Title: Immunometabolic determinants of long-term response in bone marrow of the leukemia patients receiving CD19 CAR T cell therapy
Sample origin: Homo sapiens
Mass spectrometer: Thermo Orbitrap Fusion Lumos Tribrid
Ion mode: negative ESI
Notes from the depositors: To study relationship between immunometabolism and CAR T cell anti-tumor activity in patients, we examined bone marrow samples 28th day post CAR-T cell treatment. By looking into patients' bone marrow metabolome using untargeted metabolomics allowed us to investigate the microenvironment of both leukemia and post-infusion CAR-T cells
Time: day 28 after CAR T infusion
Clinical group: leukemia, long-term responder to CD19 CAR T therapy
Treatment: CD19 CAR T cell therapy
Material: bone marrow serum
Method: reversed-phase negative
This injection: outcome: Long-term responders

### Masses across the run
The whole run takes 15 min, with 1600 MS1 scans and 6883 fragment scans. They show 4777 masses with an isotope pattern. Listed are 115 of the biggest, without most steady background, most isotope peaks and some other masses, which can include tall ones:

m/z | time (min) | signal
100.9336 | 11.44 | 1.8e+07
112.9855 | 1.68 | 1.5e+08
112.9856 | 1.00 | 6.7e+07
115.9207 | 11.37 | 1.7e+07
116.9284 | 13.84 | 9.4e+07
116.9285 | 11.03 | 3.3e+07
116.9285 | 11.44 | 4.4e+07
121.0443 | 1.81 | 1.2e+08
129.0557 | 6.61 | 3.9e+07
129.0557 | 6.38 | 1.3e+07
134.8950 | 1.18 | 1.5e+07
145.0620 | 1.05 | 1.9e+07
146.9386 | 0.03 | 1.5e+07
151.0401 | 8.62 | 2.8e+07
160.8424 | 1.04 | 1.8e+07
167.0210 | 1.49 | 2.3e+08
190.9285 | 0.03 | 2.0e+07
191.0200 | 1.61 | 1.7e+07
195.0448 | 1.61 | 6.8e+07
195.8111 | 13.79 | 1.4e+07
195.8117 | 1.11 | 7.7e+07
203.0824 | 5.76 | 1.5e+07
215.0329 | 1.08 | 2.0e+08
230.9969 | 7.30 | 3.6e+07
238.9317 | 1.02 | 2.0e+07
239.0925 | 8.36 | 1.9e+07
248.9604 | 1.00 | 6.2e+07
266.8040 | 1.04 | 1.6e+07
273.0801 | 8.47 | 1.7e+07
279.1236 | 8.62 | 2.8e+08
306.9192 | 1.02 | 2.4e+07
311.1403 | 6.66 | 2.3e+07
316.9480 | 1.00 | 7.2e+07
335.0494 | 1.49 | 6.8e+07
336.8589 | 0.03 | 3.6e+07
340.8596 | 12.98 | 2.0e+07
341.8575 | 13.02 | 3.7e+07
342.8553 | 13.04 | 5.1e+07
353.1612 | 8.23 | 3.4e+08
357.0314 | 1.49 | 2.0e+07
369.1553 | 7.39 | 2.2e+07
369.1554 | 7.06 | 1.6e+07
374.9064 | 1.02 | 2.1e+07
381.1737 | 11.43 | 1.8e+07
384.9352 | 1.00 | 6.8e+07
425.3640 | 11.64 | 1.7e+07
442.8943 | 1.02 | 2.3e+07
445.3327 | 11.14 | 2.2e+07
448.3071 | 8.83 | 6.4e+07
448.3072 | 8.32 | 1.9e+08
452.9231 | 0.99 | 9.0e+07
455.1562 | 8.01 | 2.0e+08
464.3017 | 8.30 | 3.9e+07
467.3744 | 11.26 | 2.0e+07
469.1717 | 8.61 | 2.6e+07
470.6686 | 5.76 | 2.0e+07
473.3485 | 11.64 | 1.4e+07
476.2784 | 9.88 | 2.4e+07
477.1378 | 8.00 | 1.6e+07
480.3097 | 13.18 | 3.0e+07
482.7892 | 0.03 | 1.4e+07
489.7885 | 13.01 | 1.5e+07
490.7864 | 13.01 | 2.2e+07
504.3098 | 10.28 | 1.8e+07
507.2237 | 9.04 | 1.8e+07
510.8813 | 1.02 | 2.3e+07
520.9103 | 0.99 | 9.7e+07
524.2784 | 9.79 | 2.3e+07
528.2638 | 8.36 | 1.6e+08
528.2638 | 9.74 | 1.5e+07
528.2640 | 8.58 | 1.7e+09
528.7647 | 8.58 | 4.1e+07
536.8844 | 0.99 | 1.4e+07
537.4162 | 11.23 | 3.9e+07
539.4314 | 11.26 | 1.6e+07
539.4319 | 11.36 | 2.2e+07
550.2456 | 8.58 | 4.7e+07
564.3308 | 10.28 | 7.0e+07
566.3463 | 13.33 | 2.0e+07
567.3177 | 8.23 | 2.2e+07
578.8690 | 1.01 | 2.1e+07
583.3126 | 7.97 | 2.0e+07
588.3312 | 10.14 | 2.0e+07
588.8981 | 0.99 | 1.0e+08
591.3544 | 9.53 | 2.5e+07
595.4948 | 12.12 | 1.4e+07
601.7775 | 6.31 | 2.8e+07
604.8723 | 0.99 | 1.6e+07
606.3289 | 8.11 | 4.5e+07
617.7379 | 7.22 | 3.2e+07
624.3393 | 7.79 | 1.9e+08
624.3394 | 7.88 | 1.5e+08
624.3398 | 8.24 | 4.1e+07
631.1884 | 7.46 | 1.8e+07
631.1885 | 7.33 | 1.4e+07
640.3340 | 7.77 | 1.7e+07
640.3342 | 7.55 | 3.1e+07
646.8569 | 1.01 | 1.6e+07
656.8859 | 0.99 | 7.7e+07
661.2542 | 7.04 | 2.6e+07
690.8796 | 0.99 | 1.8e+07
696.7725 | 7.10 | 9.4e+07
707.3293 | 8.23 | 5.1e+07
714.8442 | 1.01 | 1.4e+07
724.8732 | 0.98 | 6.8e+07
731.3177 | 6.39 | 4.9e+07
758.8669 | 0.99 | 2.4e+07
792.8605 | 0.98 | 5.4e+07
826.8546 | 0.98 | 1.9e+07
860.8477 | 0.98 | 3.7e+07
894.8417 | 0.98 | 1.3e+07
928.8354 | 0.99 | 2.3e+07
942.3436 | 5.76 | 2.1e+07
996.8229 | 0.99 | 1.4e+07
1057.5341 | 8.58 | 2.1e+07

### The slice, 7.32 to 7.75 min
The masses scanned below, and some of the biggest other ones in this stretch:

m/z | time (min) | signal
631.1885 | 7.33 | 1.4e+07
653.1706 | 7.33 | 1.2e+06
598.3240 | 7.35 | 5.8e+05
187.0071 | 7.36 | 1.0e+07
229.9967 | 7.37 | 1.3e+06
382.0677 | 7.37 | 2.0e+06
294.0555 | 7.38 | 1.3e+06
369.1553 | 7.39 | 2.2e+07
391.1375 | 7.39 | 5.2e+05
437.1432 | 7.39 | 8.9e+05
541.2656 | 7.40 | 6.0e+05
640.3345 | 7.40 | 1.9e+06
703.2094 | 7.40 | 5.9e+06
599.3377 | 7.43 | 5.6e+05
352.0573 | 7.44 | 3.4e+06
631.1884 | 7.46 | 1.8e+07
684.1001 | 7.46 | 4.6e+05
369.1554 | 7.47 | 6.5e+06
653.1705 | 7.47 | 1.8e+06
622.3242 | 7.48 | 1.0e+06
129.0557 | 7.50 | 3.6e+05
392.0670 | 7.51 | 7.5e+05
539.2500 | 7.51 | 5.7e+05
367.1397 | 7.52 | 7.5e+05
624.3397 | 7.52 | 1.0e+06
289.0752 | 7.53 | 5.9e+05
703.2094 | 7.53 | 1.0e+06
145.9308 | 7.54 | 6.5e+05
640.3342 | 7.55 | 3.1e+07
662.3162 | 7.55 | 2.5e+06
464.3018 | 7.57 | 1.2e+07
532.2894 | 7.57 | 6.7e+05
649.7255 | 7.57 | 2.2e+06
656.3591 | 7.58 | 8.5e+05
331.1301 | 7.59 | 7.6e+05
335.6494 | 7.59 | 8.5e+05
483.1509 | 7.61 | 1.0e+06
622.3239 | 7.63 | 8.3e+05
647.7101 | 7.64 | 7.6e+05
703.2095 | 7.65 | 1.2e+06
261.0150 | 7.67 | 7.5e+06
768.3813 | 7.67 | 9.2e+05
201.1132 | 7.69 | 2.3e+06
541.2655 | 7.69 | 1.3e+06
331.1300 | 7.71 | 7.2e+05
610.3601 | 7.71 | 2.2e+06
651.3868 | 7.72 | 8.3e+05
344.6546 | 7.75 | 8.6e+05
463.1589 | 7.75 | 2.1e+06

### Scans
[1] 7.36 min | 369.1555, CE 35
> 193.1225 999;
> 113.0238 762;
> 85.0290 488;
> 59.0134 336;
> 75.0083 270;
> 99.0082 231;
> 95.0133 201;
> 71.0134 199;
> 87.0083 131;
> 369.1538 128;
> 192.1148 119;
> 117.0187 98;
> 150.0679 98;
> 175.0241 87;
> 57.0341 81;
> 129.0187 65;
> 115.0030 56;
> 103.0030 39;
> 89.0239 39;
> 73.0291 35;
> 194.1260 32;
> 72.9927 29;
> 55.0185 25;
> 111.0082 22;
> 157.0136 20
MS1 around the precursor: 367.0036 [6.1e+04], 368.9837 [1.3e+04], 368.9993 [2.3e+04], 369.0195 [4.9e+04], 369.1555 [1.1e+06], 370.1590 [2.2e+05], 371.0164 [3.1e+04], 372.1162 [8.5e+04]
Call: Ion C18H25O8-, likely [M-H]- of C18H26O8; structure open.
Annotated peaks:
  57.0341: C3H5O-
  59.0134: C2H3O2-
  71.0134: C3H3O2-
  75.0083: C2H3O3-
  85.0290: C4H5O2-
  87.0083: C3H3O3-
  95.0133: C5H3O2-
  99.0082: C4H3O3-
  113.0238: C5H5O3-
  115.0030: C4H3O4-
  117.0187: C4H5O4-
  129.0187: C5H5O4-
  175.0241: C6H7O6-
  192.1148: C12H16O2-•
  193.1225: C12H17O2-
  369.1538: C18H25O8- (precursor)

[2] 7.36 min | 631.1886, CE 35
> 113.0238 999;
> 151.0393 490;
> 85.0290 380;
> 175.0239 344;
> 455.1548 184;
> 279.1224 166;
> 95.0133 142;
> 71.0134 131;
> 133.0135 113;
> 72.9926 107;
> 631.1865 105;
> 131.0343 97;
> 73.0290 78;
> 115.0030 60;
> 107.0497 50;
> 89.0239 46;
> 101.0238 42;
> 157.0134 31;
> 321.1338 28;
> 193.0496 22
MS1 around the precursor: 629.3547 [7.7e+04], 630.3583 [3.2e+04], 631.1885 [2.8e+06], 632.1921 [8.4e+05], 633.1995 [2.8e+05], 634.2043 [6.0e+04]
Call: Ion C27H35O17-, likely [M-H]- of C27H36O17; structure open.
Annotated peaks:
  71.0134: C3H3O2-
  72.9926: C2HO3-
  73.0290: C3H5O2-
  85.0290: C4H5O2-
  89.0239: C3H5O3-
  95.0133: C5H3O2-
  101.0238: C4H5O3-
  107.0497: C7H7O-
  113.0238: C5H5O3-
  115.0030: C4H3O4-
  131.0343: C5H7O4-
  133.0135: C4H5O5-
  151.0393: C8H7O3-
  175.0239: C6H7O6-
  279.1224: C15H19O5-
  455.1548: C21H27O11-
  631.1865: C27H35O17- (precursor)

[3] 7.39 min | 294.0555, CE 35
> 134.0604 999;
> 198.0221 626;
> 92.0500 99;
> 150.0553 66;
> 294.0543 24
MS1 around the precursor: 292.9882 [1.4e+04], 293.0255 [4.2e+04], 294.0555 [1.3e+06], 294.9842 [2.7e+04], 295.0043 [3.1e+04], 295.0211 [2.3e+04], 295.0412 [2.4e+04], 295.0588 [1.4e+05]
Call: Acetyl-sulfamethoxazole, CC(=O)Nc1ccc(S(=O)(=O)Nc2cc(C)on2)cc1 or a close isomer (C12H13N3O4S, [M-H]-). Class: Benzene and substituted derivatives.
Candidates for C12H13N3O4S [M-H]-, with the chance of each:
  0.46 Acetyl-sulfamethoxazole, CC(=O)Nc1ccc(S(=O)(=O)Nc2cc(C)on2)cc1
  0.54 not listed
Annotated peaks:
  92.0500: C6H6N-
  134.0604: C8H8NO-
  150.0553: C8H8NO2-
  198.0221: C8H8NO3S- (C4H4N2O lost)
  294.0543: C12H12N3O4S- (precursor)

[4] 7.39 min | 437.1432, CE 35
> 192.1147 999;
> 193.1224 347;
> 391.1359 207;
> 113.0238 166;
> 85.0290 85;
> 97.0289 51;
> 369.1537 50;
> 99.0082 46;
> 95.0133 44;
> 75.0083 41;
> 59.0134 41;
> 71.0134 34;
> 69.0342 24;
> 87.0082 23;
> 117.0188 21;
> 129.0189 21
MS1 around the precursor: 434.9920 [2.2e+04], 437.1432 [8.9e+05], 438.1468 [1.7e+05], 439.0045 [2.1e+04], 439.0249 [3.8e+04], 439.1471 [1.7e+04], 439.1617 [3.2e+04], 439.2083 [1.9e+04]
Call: Comes out with scan 1, and the two masses fit one molecule, C18H26O8, as [M-H]- there and [M-H+HCOONa]- here. The ion is then C19H26NaO10-.
Annotated peaks:
  59.0134: C2H3O2-
  75.0083: C2H3O3-
  85.0290: C4H5O2-
  95.0133: C5H3O2-
  97.0289: C5H5O2-
  99.0082: C4H3O3-
  113.0238: C5H5O3-
  192.1147: C12H16O2-•
  193.1224: C12H17O2-
  369.1537: C18H25O8- (CHNaO2 lost)
  391.1359: C18H24NaO8- (CH2O2 lost)

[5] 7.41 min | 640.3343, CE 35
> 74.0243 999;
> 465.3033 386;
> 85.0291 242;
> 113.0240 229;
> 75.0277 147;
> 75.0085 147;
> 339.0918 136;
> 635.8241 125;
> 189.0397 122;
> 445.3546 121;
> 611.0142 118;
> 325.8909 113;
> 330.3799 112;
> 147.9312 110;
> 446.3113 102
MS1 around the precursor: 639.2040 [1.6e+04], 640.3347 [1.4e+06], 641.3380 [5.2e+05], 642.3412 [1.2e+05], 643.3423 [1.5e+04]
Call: Best ion formula, uncertain: C32H50NO12-.
Candidates for C32H51NO12 [M-H]-, with the chance of each:
  0.11 CC(CCC(=O)NCC(=O)O)C1CCC2C3C(O)CC4CC(OC5OC(C(=O)O)C(O)C(O)C5O)CCC4(C)C3CC(O)C12C
  0.04 CC(CCC(=O)NCC(=O)O)C1CCC2C3CCC4CC(OC5OC(C(=O)O)C(O)C(O)C5O)CC(O)C4(C)C3CC(O)C12C
  0.85 not listed
Annotated peaks:
  74.0243: C2H4NO2-
  75.0085: C2H3O3-
  85.0291: C4H5O2-
  113.0240: C5H5O3-
  189.0397: C7H9O6-
  339.0918: C12H19O11-
  445.3546: C28H47NO3-•
  446.3113: C23H44NO7-
  465.3033: C23H45O9-

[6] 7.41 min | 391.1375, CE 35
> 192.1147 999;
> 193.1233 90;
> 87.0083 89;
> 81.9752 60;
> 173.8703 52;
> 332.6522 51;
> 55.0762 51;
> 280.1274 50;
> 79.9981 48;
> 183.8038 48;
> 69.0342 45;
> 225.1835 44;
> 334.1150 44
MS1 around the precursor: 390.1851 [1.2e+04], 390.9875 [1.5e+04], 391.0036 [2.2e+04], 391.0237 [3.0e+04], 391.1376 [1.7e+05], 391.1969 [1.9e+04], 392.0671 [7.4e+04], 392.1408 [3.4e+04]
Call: Appears at about the same time as scan 1, and together they fit one molecule, C18H26O8, as [M-H]- there and [M+Na-2H]- here. [M+Na-2H]- of C18H26O8; a weak lead is CC(C)c1cc(OC2OC(C(=O)O)C(O)C(O)C2O)cc(C(C)C)c1O or something close to it. This ion alone may not settle the call.
Annotated peaks:
  69.0342: C4H5O-
  87.0083: C3H3O3-
  192.1147: C12H16O2-•
  193.1233: C12H17O2-

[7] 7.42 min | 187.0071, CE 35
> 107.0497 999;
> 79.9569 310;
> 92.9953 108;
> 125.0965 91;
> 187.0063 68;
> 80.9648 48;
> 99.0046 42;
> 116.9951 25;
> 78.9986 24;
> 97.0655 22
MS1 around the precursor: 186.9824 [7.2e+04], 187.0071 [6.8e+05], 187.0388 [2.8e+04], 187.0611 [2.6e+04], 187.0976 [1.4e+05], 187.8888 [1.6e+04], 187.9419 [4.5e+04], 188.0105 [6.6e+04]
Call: Ion C7H7O4S-, likely [M-H]- of C7H8O4S; structure open. Class: Organic sulfuric acids and derivatives.
Candidates for C7H8O4S [M-H]-, with the chance of each:
  0.36 p-Cresol sulfate, Cc1ccc(OS(=O)(=O)O)cc1
  0.05 o-cresol sulfate, Cc1ccccc1OS(=O)(=O)O
  0.59 not listed
Annotated peaks:
  80.9648: HO3S-
  107.0497: C7H7O- (SO3 lost)
  187.0063: C7H7O4S- (precursor)

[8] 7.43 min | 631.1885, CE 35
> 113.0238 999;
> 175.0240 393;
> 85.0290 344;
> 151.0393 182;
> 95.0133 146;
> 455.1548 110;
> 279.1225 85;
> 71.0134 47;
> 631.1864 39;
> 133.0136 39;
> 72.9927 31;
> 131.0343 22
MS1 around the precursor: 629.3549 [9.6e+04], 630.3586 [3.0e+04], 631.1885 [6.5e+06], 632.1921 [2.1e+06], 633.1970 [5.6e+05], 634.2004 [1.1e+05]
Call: Ion C27H35O17-, likely [M-H]- of C27H36O17; structure open.
Annotated peaks:
  71.0134: C3H3O2-
  85.0290: C4H5O2-
  95.0133: C5H3O2-
  113.0238: C5H5O3-
  151.0393: C8H7O3-
  175.0240: C6H7O6-
  279.1225: C15H19O5-
  455.1548: C21H27O11-
  631.1864: C27H35O17- (precursor)

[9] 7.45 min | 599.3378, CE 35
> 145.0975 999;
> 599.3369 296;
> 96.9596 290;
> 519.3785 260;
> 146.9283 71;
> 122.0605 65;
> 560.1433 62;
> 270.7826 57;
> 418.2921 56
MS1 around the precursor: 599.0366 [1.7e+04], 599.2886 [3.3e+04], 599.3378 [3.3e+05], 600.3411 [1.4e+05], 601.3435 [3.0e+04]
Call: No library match. No formula scored well. Neutral losses: SO3 to 519.3785.

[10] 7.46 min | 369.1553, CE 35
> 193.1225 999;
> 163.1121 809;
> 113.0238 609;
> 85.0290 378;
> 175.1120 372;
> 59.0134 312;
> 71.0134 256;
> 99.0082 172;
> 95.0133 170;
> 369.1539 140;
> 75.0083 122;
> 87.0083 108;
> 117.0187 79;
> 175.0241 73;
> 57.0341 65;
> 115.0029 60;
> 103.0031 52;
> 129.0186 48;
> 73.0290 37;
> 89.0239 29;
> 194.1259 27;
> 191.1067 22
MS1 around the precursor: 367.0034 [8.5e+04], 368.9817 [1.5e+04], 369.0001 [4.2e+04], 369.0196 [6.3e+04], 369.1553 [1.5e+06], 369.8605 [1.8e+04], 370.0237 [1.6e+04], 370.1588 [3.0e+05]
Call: Ion C18H25O8-, likely [M-H]- of C18H26O8; structure open.
Annotated peaks:
  57.0341: C3H5O-
  59.0134: C2H3O2-
  71.0134: C3H3O2-
  75.0083: C2H3O3-
  85.0290: C4H5O2-
  87.0083: C3H3O3-
  95.0133: C5H3O2-
  99.0082: C4H3O3-
  103.0031: C3H3O4-
  113.0238: C5H5O3-
  115.0029: C4H3O4-
  117.0187: C4H5O4-
  129.0186: C5H5O4-
  163.1121: C11H15O-
  175.0241: C6H7O6-
  175.1120: C12H15O-
  193.1225: C12H17O2-
  369.1539: C18H25O8- (precursor)

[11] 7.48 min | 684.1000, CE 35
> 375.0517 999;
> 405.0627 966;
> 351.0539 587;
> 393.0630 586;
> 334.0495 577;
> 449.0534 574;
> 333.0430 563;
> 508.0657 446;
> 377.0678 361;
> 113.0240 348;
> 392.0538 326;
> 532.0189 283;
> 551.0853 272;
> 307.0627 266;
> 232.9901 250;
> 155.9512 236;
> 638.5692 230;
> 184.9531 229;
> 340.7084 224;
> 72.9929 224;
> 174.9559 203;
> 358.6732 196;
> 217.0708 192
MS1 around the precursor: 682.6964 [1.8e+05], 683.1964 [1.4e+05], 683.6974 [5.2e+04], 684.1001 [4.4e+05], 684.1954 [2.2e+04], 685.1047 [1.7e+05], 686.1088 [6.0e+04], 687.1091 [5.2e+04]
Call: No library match. Ranked ion formulas (unconfirmed): C26H28N3O15P2- 0.33. Neutral losses: C6H8O6 to 508.0657.

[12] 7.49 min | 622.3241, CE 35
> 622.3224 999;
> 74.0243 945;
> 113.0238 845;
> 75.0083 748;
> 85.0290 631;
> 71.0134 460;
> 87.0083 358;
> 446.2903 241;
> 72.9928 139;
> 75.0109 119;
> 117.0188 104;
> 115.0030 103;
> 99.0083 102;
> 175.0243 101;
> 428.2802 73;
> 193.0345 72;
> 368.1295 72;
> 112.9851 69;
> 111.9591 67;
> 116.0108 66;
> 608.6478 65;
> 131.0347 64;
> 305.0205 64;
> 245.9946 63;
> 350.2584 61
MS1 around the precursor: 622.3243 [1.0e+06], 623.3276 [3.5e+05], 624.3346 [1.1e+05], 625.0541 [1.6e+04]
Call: Ion C32H48NO11-, likely [M-H]- of C32H49NO11; structure open. Class: Steroids and steroid derivatives.
Annotated peaks:
  71.0134: C3H3O2-
  72.9928: C2HO3-
  74.0243: C2H4NO2-
  75.0083: C2H3O3-
  85.0290: C4H5O2-
  87.0083: C3H3O3-
  99.0083: C4H3O3-
  113.0238: C5H5O3-
  115.0030: C4H3O4-
  117.0188: C4H5O4-
  131.0347: C5H7O4-
  175.0243: C6H7O6-
  193.0345: C6H9O7-
  622.3224: C32H48NO11- (precursor)

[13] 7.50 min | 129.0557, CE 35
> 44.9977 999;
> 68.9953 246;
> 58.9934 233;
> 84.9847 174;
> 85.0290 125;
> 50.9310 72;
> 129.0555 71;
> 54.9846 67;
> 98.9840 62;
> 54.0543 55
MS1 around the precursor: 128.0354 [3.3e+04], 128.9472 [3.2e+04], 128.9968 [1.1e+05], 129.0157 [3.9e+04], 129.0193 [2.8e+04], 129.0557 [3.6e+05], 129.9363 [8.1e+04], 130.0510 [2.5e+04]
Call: The ion is C6H9O3-.
Annotated peaks:
  44.9977: CHO2- (C5H8O lost)
  85.0290: C4H5O2- (C2H4O lost)
  129.0555: C6H9O3- (precursor)

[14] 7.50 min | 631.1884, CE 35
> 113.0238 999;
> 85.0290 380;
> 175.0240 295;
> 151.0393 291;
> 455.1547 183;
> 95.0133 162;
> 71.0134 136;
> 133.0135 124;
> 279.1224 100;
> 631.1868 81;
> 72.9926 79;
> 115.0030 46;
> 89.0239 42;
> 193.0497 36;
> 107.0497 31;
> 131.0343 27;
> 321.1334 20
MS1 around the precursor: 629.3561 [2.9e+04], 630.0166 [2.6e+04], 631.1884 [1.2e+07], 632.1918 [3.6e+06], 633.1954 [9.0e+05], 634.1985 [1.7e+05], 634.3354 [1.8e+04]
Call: Ion C27H35O17-, likely [M-H]- of C27H36O17; structure open.
Annotated peaks:
  71.0134: C3H3O2-
  72.9926: C2HO3-
  85.0290: C4H5O2-
  89.0239: C3H5O3-
  95.0133: C5H3O2-
  113.0238: C5H5O3-
  115.0030: C4H3O4-
  133.0135: C4H5O5-
  151.0393: C8H7O3-
  175.0240: C6H7O6-
  279.1224: C15H19O5-
  455.1547: C21H27O11-
  631.1868: C27H35O17- (precursor)

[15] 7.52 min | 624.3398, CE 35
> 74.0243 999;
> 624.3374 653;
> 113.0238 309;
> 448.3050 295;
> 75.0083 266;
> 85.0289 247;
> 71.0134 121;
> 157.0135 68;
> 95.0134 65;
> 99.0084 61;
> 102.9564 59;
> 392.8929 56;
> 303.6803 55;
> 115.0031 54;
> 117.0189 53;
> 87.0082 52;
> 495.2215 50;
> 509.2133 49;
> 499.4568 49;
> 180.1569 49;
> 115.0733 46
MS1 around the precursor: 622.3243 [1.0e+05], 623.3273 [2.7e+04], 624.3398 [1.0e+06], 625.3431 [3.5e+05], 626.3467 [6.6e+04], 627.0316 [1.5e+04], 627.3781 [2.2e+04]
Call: Ion C32H50NO11-, likely [M-H]- of C32H51NO11; structure open. Class: Steroids and steroid derivatives.
Candidates for C32H51NO11 [M-H]-, with the chance of each:
  0.18 Glycochenodeoxycholic acid 3-glucuronide, CC(CCC(=O)NCC(=O)O)C1CCC2C3C(O)CC4CC(OC5OC(C(=O)O)C(O)C(O)C5O)CCC4(C)C3CCC12C
  0.04 CC(CCC(=O)NCC(=O)O)C1CCC2C3CCC4CC(OC5OC(C(=O)O)C(O)C(O)C5O)CCC4(C)C3CC(O)C12C (in silico)
  0.78 not listed
Annotated peaks:
  71.0134: C3H3O2-
  74.0243: C2H4NO2-
  75.0083: C2H3O3-
  85.0289: C4H5O2-
  87.0082: C3H3O3-
  95.0134: C5H3O2-
  99.0084: C4H3O3-
  113.0238: C5H5O3-
  115.0031: C4H3O4-
  117.0189: C4H5O4-
  157.0135: C6H5O5-
  448.3050: C26H42NO5-
  495.2215: C25H35O10-
  624.3374: C32H50NO11- (precursor)

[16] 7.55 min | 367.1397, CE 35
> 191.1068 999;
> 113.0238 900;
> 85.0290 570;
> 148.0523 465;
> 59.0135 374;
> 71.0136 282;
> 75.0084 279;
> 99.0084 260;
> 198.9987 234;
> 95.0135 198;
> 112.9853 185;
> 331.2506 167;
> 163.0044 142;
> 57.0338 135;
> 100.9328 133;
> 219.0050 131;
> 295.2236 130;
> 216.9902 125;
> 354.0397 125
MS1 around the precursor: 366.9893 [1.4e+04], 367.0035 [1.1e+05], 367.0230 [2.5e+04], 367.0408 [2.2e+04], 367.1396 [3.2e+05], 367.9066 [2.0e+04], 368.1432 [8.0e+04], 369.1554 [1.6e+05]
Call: Ion C18H23O8-, likely [M-H]- of C18H24O8; structure open.
Annotated peaks:
  57.0338: C3H5O-
  59.0135: C2H3O2-
  71.0136: C3H3O2-
  75.0084: C2H3O3-
  85.0290: C4H5O2-
  95.0135: C5H3O2-
  99.0084: C4H3O3-
  113.0238: C5H5O3-
  148.0523: C9H8O2-•
  191.1068: C12H15O2-

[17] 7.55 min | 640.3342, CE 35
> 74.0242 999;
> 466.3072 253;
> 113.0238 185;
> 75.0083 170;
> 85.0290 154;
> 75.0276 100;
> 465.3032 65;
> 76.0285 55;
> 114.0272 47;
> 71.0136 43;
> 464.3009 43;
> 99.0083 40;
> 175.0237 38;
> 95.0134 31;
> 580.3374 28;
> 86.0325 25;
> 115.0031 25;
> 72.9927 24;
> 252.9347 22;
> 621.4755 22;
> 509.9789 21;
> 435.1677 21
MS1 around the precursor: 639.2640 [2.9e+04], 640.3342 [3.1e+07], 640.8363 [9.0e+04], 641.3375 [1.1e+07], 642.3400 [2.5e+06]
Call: The ion is C32H50NO12-. Class: Steroids and steroid derivatives.
Annotated peaks:
  71.0136: C3H3O2-
  74.0242: C2H4NO2-
  75.0083: C2H3O3-
  85.0290: C4H5O2-
  113.0238: C5H5O3-
  465.3032: C23H45O9-
  466.3072: C30H42O4-•

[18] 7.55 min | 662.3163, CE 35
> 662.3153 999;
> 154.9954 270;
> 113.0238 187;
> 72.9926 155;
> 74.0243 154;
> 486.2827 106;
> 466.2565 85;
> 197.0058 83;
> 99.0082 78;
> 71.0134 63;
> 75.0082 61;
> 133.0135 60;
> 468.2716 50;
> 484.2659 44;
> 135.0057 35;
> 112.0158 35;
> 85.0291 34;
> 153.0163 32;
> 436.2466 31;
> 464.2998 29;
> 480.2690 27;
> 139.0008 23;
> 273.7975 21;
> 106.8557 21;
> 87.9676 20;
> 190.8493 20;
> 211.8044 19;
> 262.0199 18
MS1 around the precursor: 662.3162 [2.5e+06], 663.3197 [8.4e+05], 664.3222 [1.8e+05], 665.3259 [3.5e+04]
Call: [M+Na-2H]- of C32H51NO12; a weak lead is CC(CCC(=O)NCC(=O)O)C1CCC2C3C(O)CC4CC(OC5OC(C(=O)O)C(O)C(O)C5O)CCC4(C)C3CC(O)C12C or something close to it. Class: Steroids and steroid derivatives. This ion alone may not settle the call.
Annotated peaks:
  71.0134: C3H3O2-
  72.9926: C2HO3-
  74.0243: C2H4NO2-
  75.0082: C2H3O3-
  85.0291: C4H5O2-
  99.0082: C4H3O3-
  113.0238: C5H5O3-
  133.0135: C4H5O5-
  135.0057: C5H4NaO3-
  139.0008: C4H4NaO4-
  153.0163: C5H6NaO4-
  154.9954: C4H4NaO5-
  197.0058: C6H6NaO6-
  262.0199: C8H8NO9-
  464.2998: C26H42NO6-
  468.2716: C26H39NNaO5-
  480.2690: C24H41NaO8-•
  484.2659: C26H39NNaO6-
  486.2827: C28H40NO6-
  662.3153: C32H49NNaO12- (precursor)

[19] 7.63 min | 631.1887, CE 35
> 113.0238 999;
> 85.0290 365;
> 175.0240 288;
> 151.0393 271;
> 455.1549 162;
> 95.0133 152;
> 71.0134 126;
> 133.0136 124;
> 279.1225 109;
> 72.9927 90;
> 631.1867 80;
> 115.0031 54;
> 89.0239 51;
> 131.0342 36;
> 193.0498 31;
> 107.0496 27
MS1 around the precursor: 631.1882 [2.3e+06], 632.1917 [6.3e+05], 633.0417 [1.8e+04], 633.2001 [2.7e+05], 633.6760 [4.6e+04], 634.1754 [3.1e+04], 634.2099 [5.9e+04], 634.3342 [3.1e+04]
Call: Ion C27H35O17-, likely [M-H]- of C27H36O17; structure open.
Annotated peaks:
  71.0134: C3H3O2-
  72.9927: C2HO3-
  85.0290: C4H5O2-
  89.0239: C3H5O3-
  95.0133: C5H3O2-
  113.0238: C5H5O3-
  115.0031: C4H3O4-
  133.0136: C4H5O5-
  151.0393: C8H7O3-
  175.0240: C6H7O6-
  279.1225: C15H19O5-
  631.1867: C27H35O17- (precursor)

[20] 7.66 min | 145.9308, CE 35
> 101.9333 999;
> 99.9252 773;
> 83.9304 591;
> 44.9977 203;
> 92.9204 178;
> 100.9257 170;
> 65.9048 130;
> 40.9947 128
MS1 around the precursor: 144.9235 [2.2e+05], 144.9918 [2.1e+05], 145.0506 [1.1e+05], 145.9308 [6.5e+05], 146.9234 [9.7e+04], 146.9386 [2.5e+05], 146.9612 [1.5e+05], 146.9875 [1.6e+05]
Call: Likely inorganic or metal-containing ion.

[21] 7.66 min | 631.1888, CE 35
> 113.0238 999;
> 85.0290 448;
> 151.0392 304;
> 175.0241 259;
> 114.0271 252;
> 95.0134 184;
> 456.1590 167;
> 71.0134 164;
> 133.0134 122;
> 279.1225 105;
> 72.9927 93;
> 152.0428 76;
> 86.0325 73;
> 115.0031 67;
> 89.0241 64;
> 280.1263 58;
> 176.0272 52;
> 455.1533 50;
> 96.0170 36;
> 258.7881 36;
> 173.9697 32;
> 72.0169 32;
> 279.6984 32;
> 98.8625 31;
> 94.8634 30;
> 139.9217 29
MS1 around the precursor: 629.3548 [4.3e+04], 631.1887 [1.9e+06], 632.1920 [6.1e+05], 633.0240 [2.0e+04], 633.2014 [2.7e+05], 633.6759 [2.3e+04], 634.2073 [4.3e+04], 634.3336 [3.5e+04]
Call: Ion C27H35O17-, likely [M-H]- of C27H36O17; structure open.
Annotated peaks:
  71.0134: C3H3O2-
  72.9927: C2HO3-
  85.0290: C4H5O2-
  89.0241: C3H5O3-
  95.0134: C5H3O2-
  113.0238: C5H5O3-
  115.0031: C4H3O4-
  133.0134: C4H5O5-
  151.0392: C8H7O3-
  175.0241: C6H7O6-
  279.1225: C15H19O5-
  455.1533: C21H27O11-

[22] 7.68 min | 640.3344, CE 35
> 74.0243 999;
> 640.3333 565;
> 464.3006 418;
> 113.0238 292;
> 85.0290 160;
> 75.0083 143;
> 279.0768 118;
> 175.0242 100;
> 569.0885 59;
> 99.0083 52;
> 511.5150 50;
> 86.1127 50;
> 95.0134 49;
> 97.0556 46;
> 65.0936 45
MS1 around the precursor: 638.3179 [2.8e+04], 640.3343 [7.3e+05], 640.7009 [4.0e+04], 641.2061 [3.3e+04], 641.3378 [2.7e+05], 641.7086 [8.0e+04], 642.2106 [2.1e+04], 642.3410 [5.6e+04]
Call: Comes out with scan 18, and together they fit one molecule, C32H51NO12, as [M+Na-2H]- there and [M-H]- here. [M-H]- of C32H51NO12; a weak lead is CC(CCC(=O)NCC(=O)O)C1CCC2C3C(O)CC4CC(OC5OC(C(=O)O)C(O)C(O)C5O)CCC4(C)C3CC(O)C12C or something close to it. Class: Steroids and steroid derivatives.
Candidates for C32H51NO12 [M-H]-, with the chance of each:
  0.13 CC(CCC(=O)NCC(=O)O)C1CCC2C3C(O)CC4CC(OC5OC(C(=O)O)C(O)C(O)C5O)CCC4(C)C3CC(O)C12C
  0.06 CC(CCC(=O)NCC(=O)O)C1CCC2C3C(OC4OC(C(=O)O)C(O)C(O)C4O)C(O)C4CC(O)CCC4(C)C3CCC12C (in silico)
  0.04 CC(CCC(=O)NCC(=O)O)C1CCC2C3CCC4CC(OC5OC(C(=O)O)C(O)C(O)C5O)CC(O)C4(C)C3CC(O)C12C
  0.03 CC(CCC(=O)NCC(=O)O)C1CCC2C3C(O)C(OC4OC(C(=O)O)C(O)C(O)C4O)C4CC(O)CCC4(C)C3CCC12C (in silico)
  0.74 not listed
Annotated peaks:
  74.0243: C2H4NO2-
  75.0083: C2H3O3-
  85.0290: C4H5O2-
  95.0134: C5H3O2-
  99.0083: C4H3O3-
  113.0238: C5H5O3-
  175.0242: C6H7O6-
  464.3006: C26H42NO6-
  640.3333: C32H50NO12- (precursor)

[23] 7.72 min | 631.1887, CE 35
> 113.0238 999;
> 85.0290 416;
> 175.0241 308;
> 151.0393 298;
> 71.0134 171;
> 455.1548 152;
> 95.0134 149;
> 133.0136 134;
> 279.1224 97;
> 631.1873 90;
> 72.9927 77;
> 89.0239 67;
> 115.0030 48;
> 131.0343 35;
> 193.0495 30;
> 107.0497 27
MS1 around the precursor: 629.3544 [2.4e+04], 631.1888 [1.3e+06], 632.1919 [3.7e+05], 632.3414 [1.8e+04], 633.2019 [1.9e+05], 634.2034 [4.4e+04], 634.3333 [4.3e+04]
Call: Ion C27H35O17-, likely [M-H]- of C27H36O17; structure open.
Annotated peaks:
  71.0134: C3H3O2-
  72.9927: C2HO3-
  85.0290: C4H5O2-
  89.0239: C3H5O3-
  95.0134: C5H3O2-
  113.0238: C5H5O3-
  115.0030: C4H3O4-
  133.0136: C4H5O5-
  151.0393: C8H7O3-
  175.0241: C6H7O6-
  279.1224: C15H19O5-
  455.1548: C21H27O11-
  631.1873: C27H35O17- (precursor)

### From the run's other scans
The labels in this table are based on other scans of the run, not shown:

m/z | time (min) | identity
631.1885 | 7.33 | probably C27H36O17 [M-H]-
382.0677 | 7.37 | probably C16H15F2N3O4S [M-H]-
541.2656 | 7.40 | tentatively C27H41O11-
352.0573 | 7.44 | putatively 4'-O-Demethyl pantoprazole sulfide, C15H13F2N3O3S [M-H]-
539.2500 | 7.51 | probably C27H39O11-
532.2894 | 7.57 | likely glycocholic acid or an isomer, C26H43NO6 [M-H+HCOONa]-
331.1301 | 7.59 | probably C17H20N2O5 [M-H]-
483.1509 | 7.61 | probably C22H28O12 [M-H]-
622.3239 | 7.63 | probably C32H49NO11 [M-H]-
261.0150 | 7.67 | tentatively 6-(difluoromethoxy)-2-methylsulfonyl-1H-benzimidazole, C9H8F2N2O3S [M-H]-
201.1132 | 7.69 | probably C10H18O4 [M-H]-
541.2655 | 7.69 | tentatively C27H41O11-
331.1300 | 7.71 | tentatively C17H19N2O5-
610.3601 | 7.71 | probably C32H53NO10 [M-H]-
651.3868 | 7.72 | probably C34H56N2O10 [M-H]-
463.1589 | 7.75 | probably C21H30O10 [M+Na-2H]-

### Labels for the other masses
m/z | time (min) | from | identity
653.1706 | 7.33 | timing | probably [M+Na-2H]- of the molecule that gives 631.1885 (C27H36O17)
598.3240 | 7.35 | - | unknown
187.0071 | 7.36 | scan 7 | probably C7H8O4S [M-H]-
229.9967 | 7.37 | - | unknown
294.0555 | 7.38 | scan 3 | Acetyl-sulfamethoxazole or an isomer, C12H13N3O4S [M-H]-
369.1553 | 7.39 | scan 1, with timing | probably [M-H]- of the molecule that gives 391.1375 (C18H26O8)
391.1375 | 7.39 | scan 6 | tentatively CC(C)c1cc(OC2OC(C(=O)O)C(O)C(O)C2O)cc(C(C)C)c1O or an isomer, C18H26O8 [M+Na-2H]-
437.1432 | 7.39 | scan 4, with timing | probably [M-H+HCOONa]- of the molecule that gives 391.1375 (C18H26O8)
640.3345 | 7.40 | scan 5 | tentatively C32H50NO12-
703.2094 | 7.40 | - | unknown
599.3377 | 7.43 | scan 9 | unknown
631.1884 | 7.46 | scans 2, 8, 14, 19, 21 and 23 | probably C27H36O17 [M-H]-
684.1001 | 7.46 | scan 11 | unknown
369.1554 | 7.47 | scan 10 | probably C18H26O8 [M-H]-
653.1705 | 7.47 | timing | probably [M+Na-2H]- of the molecule that gives 631.1884 (C27H36O17)
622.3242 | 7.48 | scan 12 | probably C32H49NO11 [M-H]-
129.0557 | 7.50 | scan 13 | C6H9O3-
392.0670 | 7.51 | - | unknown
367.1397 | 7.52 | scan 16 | probably C18H24O8 [M-H]-
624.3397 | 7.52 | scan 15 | probably C32H51NO11 [M-H]-
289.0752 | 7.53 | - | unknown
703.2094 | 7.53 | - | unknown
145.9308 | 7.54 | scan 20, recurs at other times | probably an inorganic or metal-containing ion (perhaps background, or a peak's tail)
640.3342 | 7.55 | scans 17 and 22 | tentatively CC(CCC(=O)NCC(=O)O)C1CCC2C3C(O)CC4CC(OC5OC(C(=O)O)C(O)C(O)C5O)CCC4(C)C3CC(O)C12C or an isomer, C32H51NO12 [M-H]-
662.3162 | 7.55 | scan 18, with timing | probably [M+Na-2H]- of the molecule that gives 640.3342 (C32H51NO12)
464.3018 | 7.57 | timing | probably [M-H]- of the molecule that gives 532.2894 (likely glycocholic acid or an isomer)
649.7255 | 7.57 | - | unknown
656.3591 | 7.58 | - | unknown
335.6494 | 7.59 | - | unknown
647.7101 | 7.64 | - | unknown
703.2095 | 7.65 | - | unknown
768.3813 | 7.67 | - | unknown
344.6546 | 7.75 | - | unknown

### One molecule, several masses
- At 7.33 min, 2 masses probably come from one molecule, C27H36O17: 631.1885 [M-H]- and 653.1706 [M+Na-2H]-.
- At 7.39 min, 3 masses probably come from one molecule, tentatively CC(C)c1cc(OC2OC(C(=O)O)C(O)C(O)C2O)cc(C(C)C)c1O or an isomer (C18H26O8): 391.1375 [M+Na-2H]-, 369.1553 [M-H]- and 437.1432 [M-H+HCOONa]-.
- At 7.46 min, 2 masses probably come from one molecule, C27H36O17: 631.1884 [M-H]- and 653.1705 [M+Na-2H]-.
- At 7.55 min, 2 masses probably come from one molecule, tentatively CC(CCC(=O)NCC(=O)O)C1CCC2C3C(O)CC4CC(OC5OC(C(=O)O)C(O)C(O)C5O)CCC4(C)C3CC(O)C12C or an isomer (C32H51NO12): 640.3342 [M-H]- and 662.3162 [M+Na-2H]-.
- At 7.57 min, 2 masses probably come from one molecule, likely glycocholic acid or an isomer (C26H43NO6): 532.2894 [M-H+HCOONa]- and 464.3018 [M-H]-.